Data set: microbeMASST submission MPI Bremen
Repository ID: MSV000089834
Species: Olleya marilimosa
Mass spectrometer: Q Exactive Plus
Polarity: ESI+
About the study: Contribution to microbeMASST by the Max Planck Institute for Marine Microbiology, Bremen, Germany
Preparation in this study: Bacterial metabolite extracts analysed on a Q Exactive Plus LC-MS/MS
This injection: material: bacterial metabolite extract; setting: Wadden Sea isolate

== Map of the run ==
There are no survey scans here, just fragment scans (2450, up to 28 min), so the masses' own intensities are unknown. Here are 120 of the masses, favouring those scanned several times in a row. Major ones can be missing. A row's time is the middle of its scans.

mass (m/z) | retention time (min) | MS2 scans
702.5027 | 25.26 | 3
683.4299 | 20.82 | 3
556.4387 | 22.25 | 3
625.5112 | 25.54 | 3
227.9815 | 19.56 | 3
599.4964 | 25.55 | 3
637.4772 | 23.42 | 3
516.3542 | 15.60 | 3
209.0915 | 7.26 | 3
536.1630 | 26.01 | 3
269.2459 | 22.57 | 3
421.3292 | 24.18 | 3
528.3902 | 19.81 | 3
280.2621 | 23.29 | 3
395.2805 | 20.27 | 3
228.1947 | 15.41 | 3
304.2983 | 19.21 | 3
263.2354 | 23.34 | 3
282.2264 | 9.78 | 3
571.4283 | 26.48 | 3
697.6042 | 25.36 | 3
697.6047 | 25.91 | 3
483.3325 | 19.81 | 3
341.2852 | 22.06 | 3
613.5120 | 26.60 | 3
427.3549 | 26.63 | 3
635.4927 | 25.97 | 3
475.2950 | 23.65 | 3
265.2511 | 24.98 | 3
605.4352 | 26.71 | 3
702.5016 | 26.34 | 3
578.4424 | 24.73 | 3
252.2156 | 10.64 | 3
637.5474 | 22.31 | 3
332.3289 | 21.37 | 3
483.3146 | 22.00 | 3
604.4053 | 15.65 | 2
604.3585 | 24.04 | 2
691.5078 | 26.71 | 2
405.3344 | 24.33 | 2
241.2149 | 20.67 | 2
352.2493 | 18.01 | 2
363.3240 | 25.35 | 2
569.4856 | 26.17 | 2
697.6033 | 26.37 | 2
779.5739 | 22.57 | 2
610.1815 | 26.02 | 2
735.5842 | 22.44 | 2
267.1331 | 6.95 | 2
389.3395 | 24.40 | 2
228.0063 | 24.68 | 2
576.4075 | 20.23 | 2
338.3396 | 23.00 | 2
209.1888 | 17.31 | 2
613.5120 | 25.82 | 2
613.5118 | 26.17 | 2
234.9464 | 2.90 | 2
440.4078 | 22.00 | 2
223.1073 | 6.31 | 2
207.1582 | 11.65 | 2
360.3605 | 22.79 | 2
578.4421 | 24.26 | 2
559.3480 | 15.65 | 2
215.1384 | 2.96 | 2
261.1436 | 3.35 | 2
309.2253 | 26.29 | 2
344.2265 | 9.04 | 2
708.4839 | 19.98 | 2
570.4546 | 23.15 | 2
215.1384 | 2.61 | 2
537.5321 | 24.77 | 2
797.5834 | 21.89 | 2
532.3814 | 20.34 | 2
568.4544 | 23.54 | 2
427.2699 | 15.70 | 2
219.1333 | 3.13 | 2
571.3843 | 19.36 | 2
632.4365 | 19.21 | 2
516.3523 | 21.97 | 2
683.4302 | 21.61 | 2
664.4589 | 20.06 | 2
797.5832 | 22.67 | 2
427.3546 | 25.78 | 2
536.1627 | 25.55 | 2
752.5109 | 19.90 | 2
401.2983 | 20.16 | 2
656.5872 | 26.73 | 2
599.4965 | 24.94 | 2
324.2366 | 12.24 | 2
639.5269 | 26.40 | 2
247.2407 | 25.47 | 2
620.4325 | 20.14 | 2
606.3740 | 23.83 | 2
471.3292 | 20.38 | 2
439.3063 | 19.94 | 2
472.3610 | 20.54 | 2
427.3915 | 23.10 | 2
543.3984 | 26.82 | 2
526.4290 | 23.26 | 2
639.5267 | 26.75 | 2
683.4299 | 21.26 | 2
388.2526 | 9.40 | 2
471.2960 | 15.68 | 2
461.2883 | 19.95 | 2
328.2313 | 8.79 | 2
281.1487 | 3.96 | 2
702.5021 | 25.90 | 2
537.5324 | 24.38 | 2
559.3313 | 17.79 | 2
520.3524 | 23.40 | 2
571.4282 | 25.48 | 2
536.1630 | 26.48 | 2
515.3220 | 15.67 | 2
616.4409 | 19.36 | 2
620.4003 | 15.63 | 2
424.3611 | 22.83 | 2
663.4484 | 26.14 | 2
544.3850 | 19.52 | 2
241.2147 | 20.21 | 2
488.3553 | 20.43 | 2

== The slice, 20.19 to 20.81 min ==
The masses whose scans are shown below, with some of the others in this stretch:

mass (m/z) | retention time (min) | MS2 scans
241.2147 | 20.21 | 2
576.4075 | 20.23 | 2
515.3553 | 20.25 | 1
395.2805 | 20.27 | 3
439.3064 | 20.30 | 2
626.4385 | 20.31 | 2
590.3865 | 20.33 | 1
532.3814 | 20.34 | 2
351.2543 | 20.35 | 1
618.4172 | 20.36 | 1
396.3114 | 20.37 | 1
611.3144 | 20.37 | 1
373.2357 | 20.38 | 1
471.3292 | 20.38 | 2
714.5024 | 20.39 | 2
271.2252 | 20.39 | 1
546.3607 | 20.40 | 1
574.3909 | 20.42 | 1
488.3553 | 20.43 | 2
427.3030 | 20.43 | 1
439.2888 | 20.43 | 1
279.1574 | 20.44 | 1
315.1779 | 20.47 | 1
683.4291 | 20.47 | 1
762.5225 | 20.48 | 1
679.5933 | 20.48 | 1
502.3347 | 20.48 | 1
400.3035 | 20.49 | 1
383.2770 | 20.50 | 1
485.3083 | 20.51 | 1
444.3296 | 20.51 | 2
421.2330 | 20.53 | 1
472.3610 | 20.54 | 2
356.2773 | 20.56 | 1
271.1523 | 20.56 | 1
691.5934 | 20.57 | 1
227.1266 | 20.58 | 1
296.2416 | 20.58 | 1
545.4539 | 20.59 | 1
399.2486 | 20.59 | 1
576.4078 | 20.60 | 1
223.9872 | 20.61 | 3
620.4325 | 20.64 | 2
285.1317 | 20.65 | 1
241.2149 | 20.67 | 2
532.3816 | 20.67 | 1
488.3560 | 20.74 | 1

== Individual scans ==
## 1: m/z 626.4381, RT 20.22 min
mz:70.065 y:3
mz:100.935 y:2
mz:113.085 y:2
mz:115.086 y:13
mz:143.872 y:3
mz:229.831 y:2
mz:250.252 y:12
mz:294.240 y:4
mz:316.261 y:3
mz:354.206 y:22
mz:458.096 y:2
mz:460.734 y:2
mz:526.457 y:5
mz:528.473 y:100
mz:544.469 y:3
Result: Ion C33H65NNaO6S+, likely [M+Na]+ of C33H65NO6S; structure open. Confidence 0.89. Class: Fatty Acyls.
Structure candidates for C33H65NO6S [M+Na]+, most likely first:
CC(C)CCCCCCCCCC=CC(O)C(CS(=O)(=O)O)NC(=O)C(O)CCCCCCCCCCCC(C)C (in silico): 0.18
CCCCCCCCCCCCC=CC(O)C(CS(=O)(=O)O)NC(=O)C(O)CCCCCCCCCCCCCC: 0.04
something else: 0.78
Annotated peaks:
528.473 = C33H63NNaO2+ (H2O4S lost)
354.206 = C17H33NNaO3S+
250.252 = C17H32N+

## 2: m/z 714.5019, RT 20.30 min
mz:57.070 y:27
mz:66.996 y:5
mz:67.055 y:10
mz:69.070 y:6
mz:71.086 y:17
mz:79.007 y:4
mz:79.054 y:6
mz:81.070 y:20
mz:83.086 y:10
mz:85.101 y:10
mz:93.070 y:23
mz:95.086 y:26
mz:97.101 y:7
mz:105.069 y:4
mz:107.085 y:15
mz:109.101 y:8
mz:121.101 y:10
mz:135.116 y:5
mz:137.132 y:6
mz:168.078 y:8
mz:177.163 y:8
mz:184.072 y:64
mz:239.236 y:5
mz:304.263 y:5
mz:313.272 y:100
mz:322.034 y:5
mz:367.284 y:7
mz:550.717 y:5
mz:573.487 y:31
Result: The ion is C39H73NO8P+. Confidence 0.99. Class: Glycerophospholipids.
Annotated peaks:
573.487 = C37H65O4+
367.284 = C22H39O4+
313.272 = C19H37O3+
304.263 = C20H34NO+
239.236 = C16H31O+
184.072 = C5H15NO4P+
177.163 = C13H21+
168.078 = C5H15NO3P+
137.132 = C10H17+
135.116 = C10H15+
121.101 = C9H13+
109.101 = C8H13+
107.085 = C8H11+
105.069 = C8H9+
97.101 = C7H13+
95.086 = C7H11+
93.070 = C7H9+
85.101 = C6H13+
83.086 = C6H11+
81.070 = C6H9+
79.054 = C6H7+
71.086 = C5H11+
69.070 = C5H9+
67.055 = C5H7+
57.070 = C4H9+

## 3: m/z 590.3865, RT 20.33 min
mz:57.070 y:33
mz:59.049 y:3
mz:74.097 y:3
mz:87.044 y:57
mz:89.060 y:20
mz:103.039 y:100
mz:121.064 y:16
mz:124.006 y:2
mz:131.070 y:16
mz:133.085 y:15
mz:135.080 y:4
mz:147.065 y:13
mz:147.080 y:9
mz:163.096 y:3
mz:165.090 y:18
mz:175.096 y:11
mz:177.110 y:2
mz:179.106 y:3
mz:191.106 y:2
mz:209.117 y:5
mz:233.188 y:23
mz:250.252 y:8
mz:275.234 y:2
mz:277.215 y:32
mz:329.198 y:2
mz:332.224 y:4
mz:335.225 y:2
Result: Ion C30H56NO10+, likely [M+NH4]+ of C30H52O10; structure open. Confidence 0.95. Class: Benzene and substituted derivatives.
Structure candidates for C30H52O10 [M+NH4]+, most likely first:
CC(C)(C)CC(C)(C)c1ccc(OCCOCCOCCOCCOCCOCCOCCOCC(=O)O)cc1 (in silico): 0.19
CCCCCCCCc1ccc(OCCOCCOCCOCCOCCOCCOCCOCC(=O)O)cc1: 0.08
something else: 0.73
Annotated peaks:
277.215 = C18H29O2+
250.252 = C17H32N+
233.188 = C16H25O+
209.117 = C12H17O3+
175.096 = C8H15O4+
165.090 = C10H13O2+
147.080 = C10H11O+
147.065 = C6H11O4+
135.080 = C9H11O+
133.085 = C6H13O3+
131.070 = C6H11O3+
121.064 = C8H9O+
103.039 = C4H7O3+
89.060 = C4H9O2+
87.044 = C4H7O2+
57.070 = C4H9+

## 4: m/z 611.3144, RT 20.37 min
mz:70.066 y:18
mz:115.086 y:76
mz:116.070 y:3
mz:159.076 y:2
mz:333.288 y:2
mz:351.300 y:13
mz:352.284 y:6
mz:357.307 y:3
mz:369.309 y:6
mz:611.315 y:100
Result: Elutes with scan 3, and together they fit one molecule, C30H52O10, as [M+NH4]+ there and [M+K]+ here. From this scan alone: Low-mass fragments fit 115.086 C5H11N2O+, 70.066 C4H8N+. Formula candidates: C30H47N2O11+, score 0.15. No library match.

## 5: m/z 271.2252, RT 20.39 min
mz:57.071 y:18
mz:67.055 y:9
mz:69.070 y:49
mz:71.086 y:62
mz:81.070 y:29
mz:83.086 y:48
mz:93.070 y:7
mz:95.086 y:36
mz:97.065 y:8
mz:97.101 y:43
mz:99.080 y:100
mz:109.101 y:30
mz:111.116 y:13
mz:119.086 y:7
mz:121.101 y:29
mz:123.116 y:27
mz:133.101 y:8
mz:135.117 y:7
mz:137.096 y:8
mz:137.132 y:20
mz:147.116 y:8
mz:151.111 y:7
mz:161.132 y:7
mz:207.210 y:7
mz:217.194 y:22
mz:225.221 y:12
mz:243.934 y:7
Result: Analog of FA 14:1; mass difference +44.0262, +C2H4O. So [M+H]+ of C16H30O3. The formula is firmer than the structure.
Annotated peaks:
137.132 = C10H17+
137.096 = C9H13O+
135.117 = C10H15+
123.116 = C9H15+
121.101 = C9H13+
111.116 = C8H15+
109.101 = C8H13+
99.080 = C6H11O+
97.101 = C7H13+
97.065 = C6H9O+
95.086 = C7H11+
93.070 = C7H9+
83.086 = C6H11+
81.070 = C6H9+
71.086 = C5H11+
69.070 = C5H9+
67.055 = C5H7+
57.071 = C4H9+

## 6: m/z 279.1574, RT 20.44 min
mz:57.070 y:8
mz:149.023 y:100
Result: Ion C16H23O4+, likely [M+H]+ of C16H22O4; structure open. Confidence 0.85. Class: Benzene and substituted derivatives.
Annotated peaks:
149.023 = C8H5O3+
57.070 = C4H9+

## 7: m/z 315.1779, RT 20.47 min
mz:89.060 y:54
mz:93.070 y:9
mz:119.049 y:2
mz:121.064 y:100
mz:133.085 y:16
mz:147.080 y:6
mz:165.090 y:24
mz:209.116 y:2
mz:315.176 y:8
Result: The ion is C16H27O6+. Confidence 1.00. Class: Phenol ethers. May be an in-source fragment.
Annotated peaks:
315.176 = precursor
165.090 = C10H13O2+
147.080 = C10H11O+
133.085 = C6H13O3+
121.064 = C8H9O+
93.070 = C7H9+
89.060 = C4H9O2+

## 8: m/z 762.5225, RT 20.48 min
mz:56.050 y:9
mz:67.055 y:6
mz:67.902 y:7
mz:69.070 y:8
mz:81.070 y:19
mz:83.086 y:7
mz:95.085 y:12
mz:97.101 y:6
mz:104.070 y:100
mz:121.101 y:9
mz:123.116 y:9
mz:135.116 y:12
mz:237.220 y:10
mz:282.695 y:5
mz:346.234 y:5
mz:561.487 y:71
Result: Low-mass fragments fit 135.116 C10H15+, 123.116 C9H15+, 121.101 C9H13+, 104.070 C4H10NO2+, 97.101 C7H13+, 95.085 C7H11+, 83.086 C6H11+, 81.070 C6H9+, 69.070 C5H9+, 67.055 C5H7+, 56.050 C3H6N+. No confident formula. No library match.

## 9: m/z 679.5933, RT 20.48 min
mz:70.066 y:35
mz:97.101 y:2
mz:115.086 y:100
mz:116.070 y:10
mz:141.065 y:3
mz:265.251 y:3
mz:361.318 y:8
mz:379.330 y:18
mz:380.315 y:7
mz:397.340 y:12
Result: Ion C41H79N2O5+, likely [M+H]+ of C41H78N2O5; structure open. Confidence 0.98. Class: Carboxylic acids and derivatives.
Structure candidates for C41H78N2O5 [M+H]+, most likely first:
CCCCCCCCC=CCCCCCCCC(=O)OC(CCCCCCCCCCCCCCC)CC(=O)NC(CCCN)C(=O)O (in silico): 0.13
CCCCCCCCC=CCCCCCCCC(=O)OC(CCCCCCCCC)CCCCCCCC(=O)NC(CCCN)C(=O)O: 0.06
CCCCCCCCC=CCCCCCCCC(=O)OC(CCCCCC)CCCCCCCCCCC(=O)NC(CCCN)C(=O)O (in silico): 0.03
something else: 0.78
Annotated peaks:
397.340 = C23H45N2O3+
380.315 = C23H42NO3+
379.330 = C23H43N2O2+
116.070 = C5H10NO2+
115.086 = C5H11N2O+
70.066 = C4H8N+

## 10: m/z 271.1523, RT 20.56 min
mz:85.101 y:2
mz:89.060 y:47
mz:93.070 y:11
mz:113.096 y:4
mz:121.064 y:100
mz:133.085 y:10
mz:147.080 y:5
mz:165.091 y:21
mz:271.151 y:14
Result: The ion is C14H23O5+. Confidence 1.00. Class: Phenol ethers. May be an in-source fragment.
Annotated peaks:
271.151 = precursor
165.091 = C10H13O2+
147.080 = C10H11O+
133.085 = C6H13O3+
121.064 = C8H9O+
93.070 = C7H9+
89.060 = C4H9O2+

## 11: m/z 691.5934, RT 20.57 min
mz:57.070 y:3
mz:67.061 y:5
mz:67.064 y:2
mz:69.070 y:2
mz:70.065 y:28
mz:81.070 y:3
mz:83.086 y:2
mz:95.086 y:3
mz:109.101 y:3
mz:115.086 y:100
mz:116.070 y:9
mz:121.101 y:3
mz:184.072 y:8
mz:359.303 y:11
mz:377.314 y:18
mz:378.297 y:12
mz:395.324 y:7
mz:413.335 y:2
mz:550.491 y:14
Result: Tentatively CCCCCC=CCC=CCCCCCCCCCC(=O)OC(CCCCCCCC)CCCCCCCC(=O)NC(CCCN)C(=O)O or a related isomer (C42H78N2O5, [M+H]+). Confidence 0.53.
Annotated peaks:
395.324 = C23H43N2O3+
378.297 = C23H40NO3+
377.314 = C23H41N2O2+
359.303 = C23H39N2O+
116.070 = C5H10NO2+
115.086 = C5H11N2O+
70.065 = C4H8N+

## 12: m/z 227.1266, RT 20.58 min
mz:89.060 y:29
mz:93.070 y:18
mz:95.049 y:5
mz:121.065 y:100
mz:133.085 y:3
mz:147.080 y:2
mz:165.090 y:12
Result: Tentative composition C12H19O4+. Confidence 0.82.
Annotated peaks:
165.090 = C10H13O2+ (C2H6O2 lost)
121.065 = C8H9O+
95.049 = C6H7O+
93.070 = C7H9+
89.060 = C4H9O2+

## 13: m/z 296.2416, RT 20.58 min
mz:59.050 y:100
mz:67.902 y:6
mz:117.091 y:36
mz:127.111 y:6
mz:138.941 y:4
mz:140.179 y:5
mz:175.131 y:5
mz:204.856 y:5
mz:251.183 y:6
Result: Tentative composition C14H34NO5+. Confidence 0.71.
Structure candidates for C14H30O5 [M+NH4]+, most likely first:
CCOCC(C)OCC(C)OCC(C)OCC(C)O: 0.27
2-[2-[2-(2-ethoxypropoxy)propoxy]propoxy]propan-1-ol, CCOC(C)COC(C)COC(C)COC(C)CO: 0.08
CCOCCCOCCCOCCCOCCCO (in silico): 0.03
something else: 0.62
Annotated peaks:
127.111 = C8H15O+
117.091 = C6H13O2+
59.050 = C3H7O+

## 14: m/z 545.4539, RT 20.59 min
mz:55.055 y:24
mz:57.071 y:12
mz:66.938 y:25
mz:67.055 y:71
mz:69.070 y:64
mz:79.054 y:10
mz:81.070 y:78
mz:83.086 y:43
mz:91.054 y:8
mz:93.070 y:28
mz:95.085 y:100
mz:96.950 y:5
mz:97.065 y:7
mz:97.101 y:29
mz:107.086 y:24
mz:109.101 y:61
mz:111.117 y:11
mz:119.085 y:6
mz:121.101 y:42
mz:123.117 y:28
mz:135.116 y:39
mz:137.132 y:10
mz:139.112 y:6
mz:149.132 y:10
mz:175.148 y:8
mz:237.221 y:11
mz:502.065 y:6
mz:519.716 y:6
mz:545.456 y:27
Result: Tentative composition C35H61O4+. Confidence 0.70.
Annotated peaks:
545.456 = precursor
237.221 = C16H29O+
175.148 = C13H19+
149.132 = C11H17+
139.112 = C9H15O+
137.132 = C10H17+
135.116 = C10H15+
123.117 = C9H15+
121.101 = C9H13+
119.085 = C9H11+
111.117 = C8H15+
109.101 = C8H13+
107.086 = C8H11+
97.101 = C7H13+
97.065 = C6H9O+
95.085 = C7H11+
93.070 = C7H9+
91.054 = C7H7+
83.086 = C6H11+
81.070 = C6H9+
79.054 = C6H7+
69.070 = C5H9+
67.055 = C5H7+
57.071 = C4H9+
55.055 = C4H7+

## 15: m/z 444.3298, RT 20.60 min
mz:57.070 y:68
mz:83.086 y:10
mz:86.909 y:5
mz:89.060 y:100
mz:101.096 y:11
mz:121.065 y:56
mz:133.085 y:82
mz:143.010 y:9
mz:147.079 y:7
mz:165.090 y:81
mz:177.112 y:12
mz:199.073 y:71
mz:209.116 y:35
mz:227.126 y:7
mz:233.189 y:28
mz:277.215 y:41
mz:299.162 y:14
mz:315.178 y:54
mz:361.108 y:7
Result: Tentatively CC(C)(C)CC(C)(C)c1ccc(OCCOCCOCCOCCOCCO)cc1 or a related isomer (C24H42O6, [M+NH4]+). Confidence 0.52. Class: Benzene and substituted derivatives.
Structure candidates for C24H42O6 [M+NH4]+, most likely first:
CC(C)(C)CC(C)(C)c1ccc(OCCOCCOCCOCCOCCO)cc1: 0.35
something else: 0.65
Annotated peaks:
315.178 = C16H27O6+
233.189 = C16H25O+
227.126 = C12H19O4+
209.116 = C12H17O3+
165.090 = C10H13O2+
121.065 = C8H9O+
101.096 = C6H13O+
83.086 = C6H11+
57.070 = C4H9+

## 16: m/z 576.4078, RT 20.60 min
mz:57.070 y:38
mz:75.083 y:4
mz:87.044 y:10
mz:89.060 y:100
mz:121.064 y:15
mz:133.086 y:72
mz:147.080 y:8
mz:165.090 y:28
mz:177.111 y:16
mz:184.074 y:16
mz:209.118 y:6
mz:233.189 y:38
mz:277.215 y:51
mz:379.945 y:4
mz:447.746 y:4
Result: Tentatively Anapoe-X-114, CC(C)(C)CC(C)(C)c1ccc(OCCOCCOCCOCCOCCOCCOCCOCCO)cc1 (C30H54O9, [M+NH4]+). Confidence 0.52.
Structure candidates for C30H54O9 [M+NH4]+, most likely first:
Anapoe-X-114, CC(C)(C)CC(C)(C)c1ccc(OCCOCCOCCOCCOCCOCCOCCOCCO)cc1: 0.52
CCCCCCCCc1ccc(OCCOCCOCCOCCOCCOCCOCCOCCO)cc1: 0.11
something else: 0.37
Annotated peaks:
277.215 = C18H29O2+
233.189 = C16H25O+
177.111 = C8H17O4+
165.090 = C10H13O2+
147.080 = C10H11O+
133.086 = C6H13O3+
121.064 = C8H9O+
89.060 = C4H9O2+
87.044 = C4H7O2+
57.070 = C4H9+

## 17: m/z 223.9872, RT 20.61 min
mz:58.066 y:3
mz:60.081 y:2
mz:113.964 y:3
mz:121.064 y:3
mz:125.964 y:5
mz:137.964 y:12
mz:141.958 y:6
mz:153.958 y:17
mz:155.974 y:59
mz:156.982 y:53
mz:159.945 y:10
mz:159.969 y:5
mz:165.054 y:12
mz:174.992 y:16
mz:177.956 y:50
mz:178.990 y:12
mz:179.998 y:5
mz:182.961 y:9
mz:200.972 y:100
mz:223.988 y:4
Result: Reads as inorganic or metal-containing ion. Confidence 0.80.

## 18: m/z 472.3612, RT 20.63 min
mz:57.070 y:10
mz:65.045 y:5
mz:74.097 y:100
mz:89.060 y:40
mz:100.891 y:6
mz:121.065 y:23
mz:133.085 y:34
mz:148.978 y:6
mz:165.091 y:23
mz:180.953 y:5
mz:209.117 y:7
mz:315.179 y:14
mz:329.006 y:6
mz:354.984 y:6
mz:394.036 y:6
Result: Tentative composition C26H50NO6+. Confidence 0.59.
Annotated peaks:
315.179 = C16H27O6+
209.117 = C12H17O3+
165.091 = C10H13O2+
121.065 = C8H9O+
57.070 = C4H9+

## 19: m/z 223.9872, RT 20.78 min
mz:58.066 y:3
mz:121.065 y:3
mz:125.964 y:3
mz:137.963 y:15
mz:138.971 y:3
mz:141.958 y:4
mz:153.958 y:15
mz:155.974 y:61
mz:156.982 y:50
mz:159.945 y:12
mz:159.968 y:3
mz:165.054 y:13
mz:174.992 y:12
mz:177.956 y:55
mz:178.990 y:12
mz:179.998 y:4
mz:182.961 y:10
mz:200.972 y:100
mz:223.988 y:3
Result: Reads as inorganic or metal-containing ion. Confidence 0.80.

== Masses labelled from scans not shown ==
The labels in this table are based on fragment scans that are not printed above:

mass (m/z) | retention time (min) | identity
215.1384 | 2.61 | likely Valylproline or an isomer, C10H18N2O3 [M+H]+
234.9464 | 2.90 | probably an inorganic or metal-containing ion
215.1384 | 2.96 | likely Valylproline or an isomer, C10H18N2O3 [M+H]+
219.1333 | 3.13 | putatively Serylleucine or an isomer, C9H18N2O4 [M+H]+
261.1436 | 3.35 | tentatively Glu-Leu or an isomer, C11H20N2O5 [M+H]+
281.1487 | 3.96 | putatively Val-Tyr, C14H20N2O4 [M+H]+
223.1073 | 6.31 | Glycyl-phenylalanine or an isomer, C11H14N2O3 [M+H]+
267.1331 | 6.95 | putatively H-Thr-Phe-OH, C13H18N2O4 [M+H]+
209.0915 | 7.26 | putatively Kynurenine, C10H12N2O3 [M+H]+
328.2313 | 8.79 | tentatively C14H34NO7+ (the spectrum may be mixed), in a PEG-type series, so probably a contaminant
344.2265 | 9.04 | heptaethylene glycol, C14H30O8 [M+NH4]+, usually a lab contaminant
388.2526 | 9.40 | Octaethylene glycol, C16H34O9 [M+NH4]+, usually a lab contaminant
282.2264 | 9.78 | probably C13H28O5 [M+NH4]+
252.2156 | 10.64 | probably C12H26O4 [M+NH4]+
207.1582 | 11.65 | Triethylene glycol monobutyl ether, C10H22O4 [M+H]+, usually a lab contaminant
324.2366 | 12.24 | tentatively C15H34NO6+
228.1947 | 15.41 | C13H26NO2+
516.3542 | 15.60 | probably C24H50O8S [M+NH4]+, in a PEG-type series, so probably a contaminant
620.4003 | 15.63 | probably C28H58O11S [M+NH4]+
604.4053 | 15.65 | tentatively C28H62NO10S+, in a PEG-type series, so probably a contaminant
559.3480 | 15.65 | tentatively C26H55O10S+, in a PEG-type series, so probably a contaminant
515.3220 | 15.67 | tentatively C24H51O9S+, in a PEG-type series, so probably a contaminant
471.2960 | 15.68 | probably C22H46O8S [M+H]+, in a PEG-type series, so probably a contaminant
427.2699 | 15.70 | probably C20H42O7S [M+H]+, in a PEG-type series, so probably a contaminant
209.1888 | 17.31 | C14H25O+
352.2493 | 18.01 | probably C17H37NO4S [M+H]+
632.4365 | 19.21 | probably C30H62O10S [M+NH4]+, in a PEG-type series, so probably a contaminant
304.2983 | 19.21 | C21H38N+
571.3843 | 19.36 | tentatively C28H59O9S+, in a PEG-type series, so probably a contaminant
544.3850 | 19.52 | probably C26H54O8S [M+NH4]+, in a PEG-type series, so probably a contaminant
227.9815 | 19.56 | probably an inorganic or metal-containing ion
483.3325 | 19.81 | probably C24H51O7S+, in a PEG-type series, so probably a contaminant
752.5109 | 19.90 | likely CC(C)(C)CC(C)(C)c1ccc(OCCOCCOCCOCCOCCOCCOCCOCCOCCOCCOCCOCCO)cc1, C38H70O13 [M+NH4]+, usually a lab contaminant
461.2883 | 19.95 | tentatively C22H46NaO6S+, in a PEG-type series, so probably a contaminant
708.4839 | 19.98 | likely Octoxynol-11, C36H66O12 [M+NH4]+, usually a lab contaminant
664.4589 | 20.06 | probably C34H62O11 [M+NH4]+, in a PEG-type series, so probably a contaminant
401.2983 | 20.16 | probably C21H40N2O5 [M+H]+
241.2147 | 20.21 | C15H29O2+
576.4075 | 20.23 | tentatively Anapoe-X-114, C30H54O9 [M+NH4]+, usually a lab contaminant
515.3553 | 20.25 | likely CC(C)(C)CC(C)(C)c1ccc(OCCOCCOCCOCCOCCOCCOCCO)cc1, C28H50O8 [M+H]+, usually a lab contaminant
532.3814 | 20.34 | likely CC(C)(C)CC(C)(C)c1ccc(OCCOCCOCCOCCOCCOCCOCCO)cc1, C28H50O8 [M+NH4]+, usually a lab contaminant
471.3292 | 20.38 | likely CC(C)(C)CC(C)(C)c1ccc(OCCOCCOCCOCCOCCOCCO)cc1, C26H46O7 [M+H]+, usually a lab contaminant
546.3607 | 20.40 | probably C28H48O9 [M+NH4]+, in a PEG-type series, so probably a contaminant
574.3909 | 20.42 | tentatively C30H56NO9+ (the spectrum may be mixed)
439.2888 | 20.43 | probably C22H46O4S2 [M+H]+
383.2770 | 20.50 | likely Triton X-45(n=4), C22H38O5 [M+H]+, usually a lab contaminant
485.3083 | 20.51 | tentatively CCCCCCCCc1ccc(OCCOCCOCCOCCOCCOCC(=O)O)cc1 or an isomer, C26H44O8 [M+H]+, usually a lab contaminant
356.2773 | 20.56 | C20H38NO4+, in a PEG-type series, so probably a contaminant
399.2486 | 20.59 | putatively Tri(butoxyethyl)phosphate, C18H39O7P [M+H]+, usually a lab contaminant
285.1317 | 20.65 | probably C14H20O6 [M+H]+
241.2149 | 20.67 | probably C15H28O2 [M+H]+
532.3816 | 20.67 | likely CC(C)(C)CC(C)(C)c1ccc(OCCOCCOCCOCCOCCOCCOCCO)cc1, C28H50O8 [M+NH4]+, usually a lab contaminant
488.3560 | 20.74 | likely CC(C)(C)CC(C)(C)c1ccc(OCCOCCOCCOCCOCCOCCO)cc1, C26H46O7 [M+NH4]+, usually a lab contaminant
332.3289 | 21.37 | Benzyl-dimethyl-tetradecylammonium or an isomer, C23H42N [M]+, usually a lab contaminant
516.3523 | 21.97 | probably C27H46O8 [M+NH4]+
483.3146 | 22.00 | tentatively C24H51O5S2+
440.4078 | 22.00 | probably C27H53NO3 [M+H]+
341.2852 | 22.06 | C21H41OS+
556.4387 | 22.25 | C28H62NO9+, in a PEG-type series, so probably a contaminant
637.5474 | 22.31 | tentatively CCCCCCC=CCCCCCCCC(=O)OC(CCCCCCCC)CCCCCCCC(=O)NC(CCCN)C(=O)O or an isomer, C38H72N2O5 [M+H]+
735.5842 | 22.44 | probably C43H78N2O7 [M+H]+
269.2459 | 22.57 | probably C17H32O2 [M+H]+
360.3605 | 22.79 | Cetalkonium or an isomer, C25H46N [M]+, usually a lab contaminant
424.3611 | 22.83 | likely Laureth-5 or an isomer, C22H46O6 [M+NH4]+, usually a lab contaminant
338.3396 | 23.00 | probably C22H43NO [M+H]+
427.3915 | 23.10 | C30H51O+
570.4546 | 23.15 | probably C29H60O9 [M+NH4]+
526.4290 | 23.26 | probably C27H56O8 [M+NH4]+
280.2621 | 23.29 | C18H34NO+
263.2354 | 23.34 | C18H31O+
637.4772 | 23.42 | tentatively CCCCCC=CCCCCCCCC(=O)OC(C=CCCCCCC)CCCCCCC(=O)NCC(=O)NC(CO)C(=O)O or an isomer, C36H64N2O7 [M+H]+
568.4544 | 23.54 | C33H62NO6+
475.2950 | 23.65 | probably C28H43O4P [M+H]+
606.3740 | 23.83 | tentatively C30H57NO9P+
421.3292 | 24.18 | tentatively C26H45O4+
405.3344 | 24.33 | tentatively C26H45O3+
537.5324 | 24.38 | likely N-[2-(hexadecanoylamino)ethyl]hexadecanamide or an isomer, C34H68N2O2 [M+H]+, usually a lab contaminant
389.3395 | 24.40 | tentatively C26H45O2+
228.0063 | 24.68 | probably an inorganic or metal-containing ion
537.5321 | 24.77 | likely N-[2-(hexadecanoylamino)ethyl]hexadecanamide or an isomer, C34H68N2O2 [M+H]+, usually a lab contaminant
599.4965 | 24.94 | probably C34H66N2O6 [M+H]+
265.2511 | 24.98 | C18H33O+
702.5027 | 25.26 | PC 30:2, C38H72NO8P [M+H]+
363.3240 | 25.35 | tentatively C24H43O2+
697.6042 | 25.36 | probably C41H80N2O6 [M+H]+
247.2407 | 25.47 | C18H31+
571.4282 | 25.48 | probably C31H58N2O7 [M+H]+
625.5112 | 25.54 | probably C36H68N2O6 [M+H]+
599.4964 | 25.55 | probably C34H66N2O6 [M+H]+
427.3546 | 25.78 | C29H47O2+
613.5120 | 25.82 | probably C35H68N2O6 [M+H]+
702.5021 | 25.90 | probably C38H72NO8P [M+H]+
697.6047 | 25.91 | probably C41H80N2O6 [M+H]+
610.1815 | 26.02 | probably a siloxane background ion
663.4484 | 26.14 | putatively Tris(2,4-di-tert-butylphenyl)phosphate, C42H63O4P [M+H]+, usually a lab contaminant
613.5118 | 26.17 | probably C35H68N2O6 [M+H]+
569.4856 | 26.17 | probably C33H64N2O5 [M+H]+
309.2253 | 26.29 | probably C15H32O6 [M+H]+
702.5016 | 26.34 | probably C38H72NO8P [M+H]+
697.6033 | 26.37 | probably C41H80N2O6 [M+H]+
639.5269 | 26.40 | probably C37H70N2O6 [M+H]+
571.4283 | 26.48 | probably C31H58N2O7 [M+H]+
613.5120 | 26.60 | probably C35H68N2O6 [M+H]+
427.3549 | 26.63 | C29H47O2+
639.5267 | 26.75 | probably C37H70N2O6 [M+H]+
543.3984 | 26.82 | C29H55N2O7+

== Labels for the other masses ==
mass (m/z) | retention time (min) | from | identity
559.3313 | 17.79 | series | likely a PEG-type polymer or detergent, in a series 44.026 Da apart in neutral mass
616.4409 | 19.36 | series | likely a PEG-type polymer or detergent, in a series 44.026 Da apart in neutral mass
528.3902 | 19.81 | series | likely a PEG-type polymer or detergent, in a series 44.026 Da apart in neutral mass
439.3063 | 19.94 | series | likely a PEG-type polymer or detergent, in a series 44.026 Da apart in neutral mass
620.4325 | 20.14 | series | likely a PEG-type polymer or detergent, in a series 44.026 Da apart in neutral mass
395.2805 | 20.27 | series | likely a PEG-type polymer or detergent, in a series 44.026 Da apart in neutral mass
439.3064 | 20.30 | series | likely a PEG-type polymer or detergent, in a series 44.026 Da apart in neutral mass
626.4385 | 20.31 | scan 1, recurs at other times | probably C33H65NO6S [M+Na]+ (perhaps background, or a peak's tail)
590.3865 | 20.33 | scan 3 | probably C30H52O10 [M+NH4]+, in a PEG-type series, so probably a contaminant
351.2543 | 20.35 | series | likely a PEG-type polymer or detergent, in a series 44.026 Da apart in neutral mass
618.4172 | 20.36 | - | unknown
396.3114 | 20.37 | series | likely a PEG-type polymer or detergent, in a series 44.026 Da apart in neutral mass
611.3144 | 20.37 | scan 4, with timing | probably [M+K]+ of the molecule that gives 590.3865 (C30H52O10), in a PEG-type series, so probably a contaminant
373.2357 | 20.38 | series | likely a PEG-type polymer or detergent, in a series 44.026 Da apart in neutral mass
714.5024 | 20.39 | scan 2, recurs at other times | C39H73NO8P+ (perhaps background, or a peak's tail)
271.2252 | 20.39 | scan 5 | probably C16H30O3 [M+H]+
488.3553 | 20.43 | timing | probably [M+NH4]+ of the molecule that gives 471.3292 (C26H46O7), usually a lab contaminant
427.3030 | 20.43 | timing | probably [M+H]+ of the molecule that gives 444.3296 (tentatively CC(C)(C)CC(C)(C)c1ccc(OCCOCCOCCOCCOCCO)cc1 or an isomer), usually a lab contaminant
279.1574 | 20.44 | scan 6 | probably C16H22O4 [M+H]+
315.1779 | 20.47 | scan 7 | C16H27O6+
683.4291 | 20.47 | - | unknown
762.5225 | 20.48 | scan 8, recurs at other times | unknown (perhaps background, or a peak's tail)
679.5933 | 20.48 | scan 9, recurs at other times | probably C41H78N2O5 [M+H]+ (perhaps background, or a peak's tail)
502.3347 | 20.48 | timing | probably [M+NH4]+ of the molecule that gives 485.3083 (tentatively CCCCCCCCc1ccc(OCCOCCOCCOCCOCCOCC(=O)O)cc1 or an isomer), usually a lab contaminant
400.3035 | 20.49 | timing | probably [M+NH4]+ of the molecule that gives 383.2770 (likely Triton X-45(n=4)), usually a lab contaminant
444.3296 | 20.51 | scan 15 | tentatively CC(C)(C)CC(C)(C)c1ccc(OCCOCCOCCOCCOCCO)cc1 or an isomer, C24H42O6 [M+NH4]+, usually a lab contaminant
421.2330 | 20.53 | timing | probably [M+K]+ of the molecule that gives 383.2770 (likely Triton X-45(n=4)), usually a lab contaminant
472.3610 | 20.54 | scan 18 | tentatively C26H50NO6+, in a PEG-type series, so probably a contaminant
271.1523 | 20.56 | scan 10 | C14H23O5+
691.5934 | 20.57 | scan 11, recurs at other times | tentatively CCCCCC=CCC=CCCCCCCCCCC(=O)OC(CCCCCCCC)CCCCCCCC(=O)NC(CCCN)C(=O)O or an isomer, C42H78N2O5 [M+H]+ (perhaps background, or a peak's tail)
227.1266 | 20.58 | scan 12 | tentatively C12H19O4+
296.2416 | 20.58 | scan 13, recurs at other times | tentatively C14H34NO5+ (perhaps background, or a peak's tail)
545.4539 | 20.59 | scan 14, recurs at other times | tentatively C35H61O4+ (perhaps background, or a peak's tail)
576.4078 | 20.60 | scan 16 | tentatively Anapoe-X-114, C30H54O9 [M+NH4]+, usually a lab contaminant
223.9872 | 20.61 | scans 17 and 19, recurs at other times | probably an inorganic or metal-containing ion (perhaps background, or a peak's tail)
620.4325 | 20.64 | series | likely a PEG-type polymer or detergent, in a series 44.026 Da apart in neutral mass
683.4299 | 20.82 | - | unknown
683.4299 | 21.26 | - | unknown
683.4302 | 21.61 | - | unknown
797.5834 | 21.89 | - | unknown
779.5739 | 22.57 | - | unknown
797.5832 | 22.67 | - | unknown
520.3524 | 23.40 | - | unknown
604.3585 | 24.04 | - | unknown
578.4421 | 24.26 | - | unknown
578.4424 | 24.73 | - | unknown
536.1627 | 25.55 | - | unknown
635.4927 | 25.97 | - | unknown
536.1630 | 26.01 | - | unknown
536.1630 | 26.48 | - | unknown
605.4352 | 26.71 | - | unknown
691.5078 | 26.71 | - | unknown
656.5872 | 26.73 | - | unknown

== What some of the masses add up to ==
- At 20.33 min, 2 masses probably come from one molecule, C30H52O10, in a PEG-type series, so probably a contaminant: 590.3865 [M+NH4]+ and 611.3144 [M+K]+.
- At 20.38 min, 2 masses probably come from one molecule, likely CC(C)(C)CC(C)(C)c1ccc(OCCOCCOCCOCCOCCOCCO)cc1 (C26H46O7), usually a lab contaminant: 471.3292 [M+H]+ and 488.3553 [M+NH4]+.
- At 20.50 min, 3 masses probably come from one molecule, likely Triton X-45(n=4) (C22H38O5), usually a lab contaminant: 383.2770 [M+H]+, 400.3035 [M+NH4]+ and 421.2330 [M+K]+.
- At 20.51 min, 2 masses probably come from one molecule, tentatively CCCCCCCCc1ccc(OCCOCCOCCOCCOCCOCC(=O)O)cc1 or an isomer (C26H44O8), usually a lab contaminant: 485.3083 [M+H]+ and 502.3347 [M+NH4]+.
- At 20.51 min, 2 masses probably come from one molecule, tentatively CC(C)(C)CC(C)(C)c1ccc(OCCOCCOCCOCCOCCO)cc1 or an isomer (C24H42O6), usually a lab contaminant: 444.3296 [M+NH4]+ and 427.3030 [M+H]+.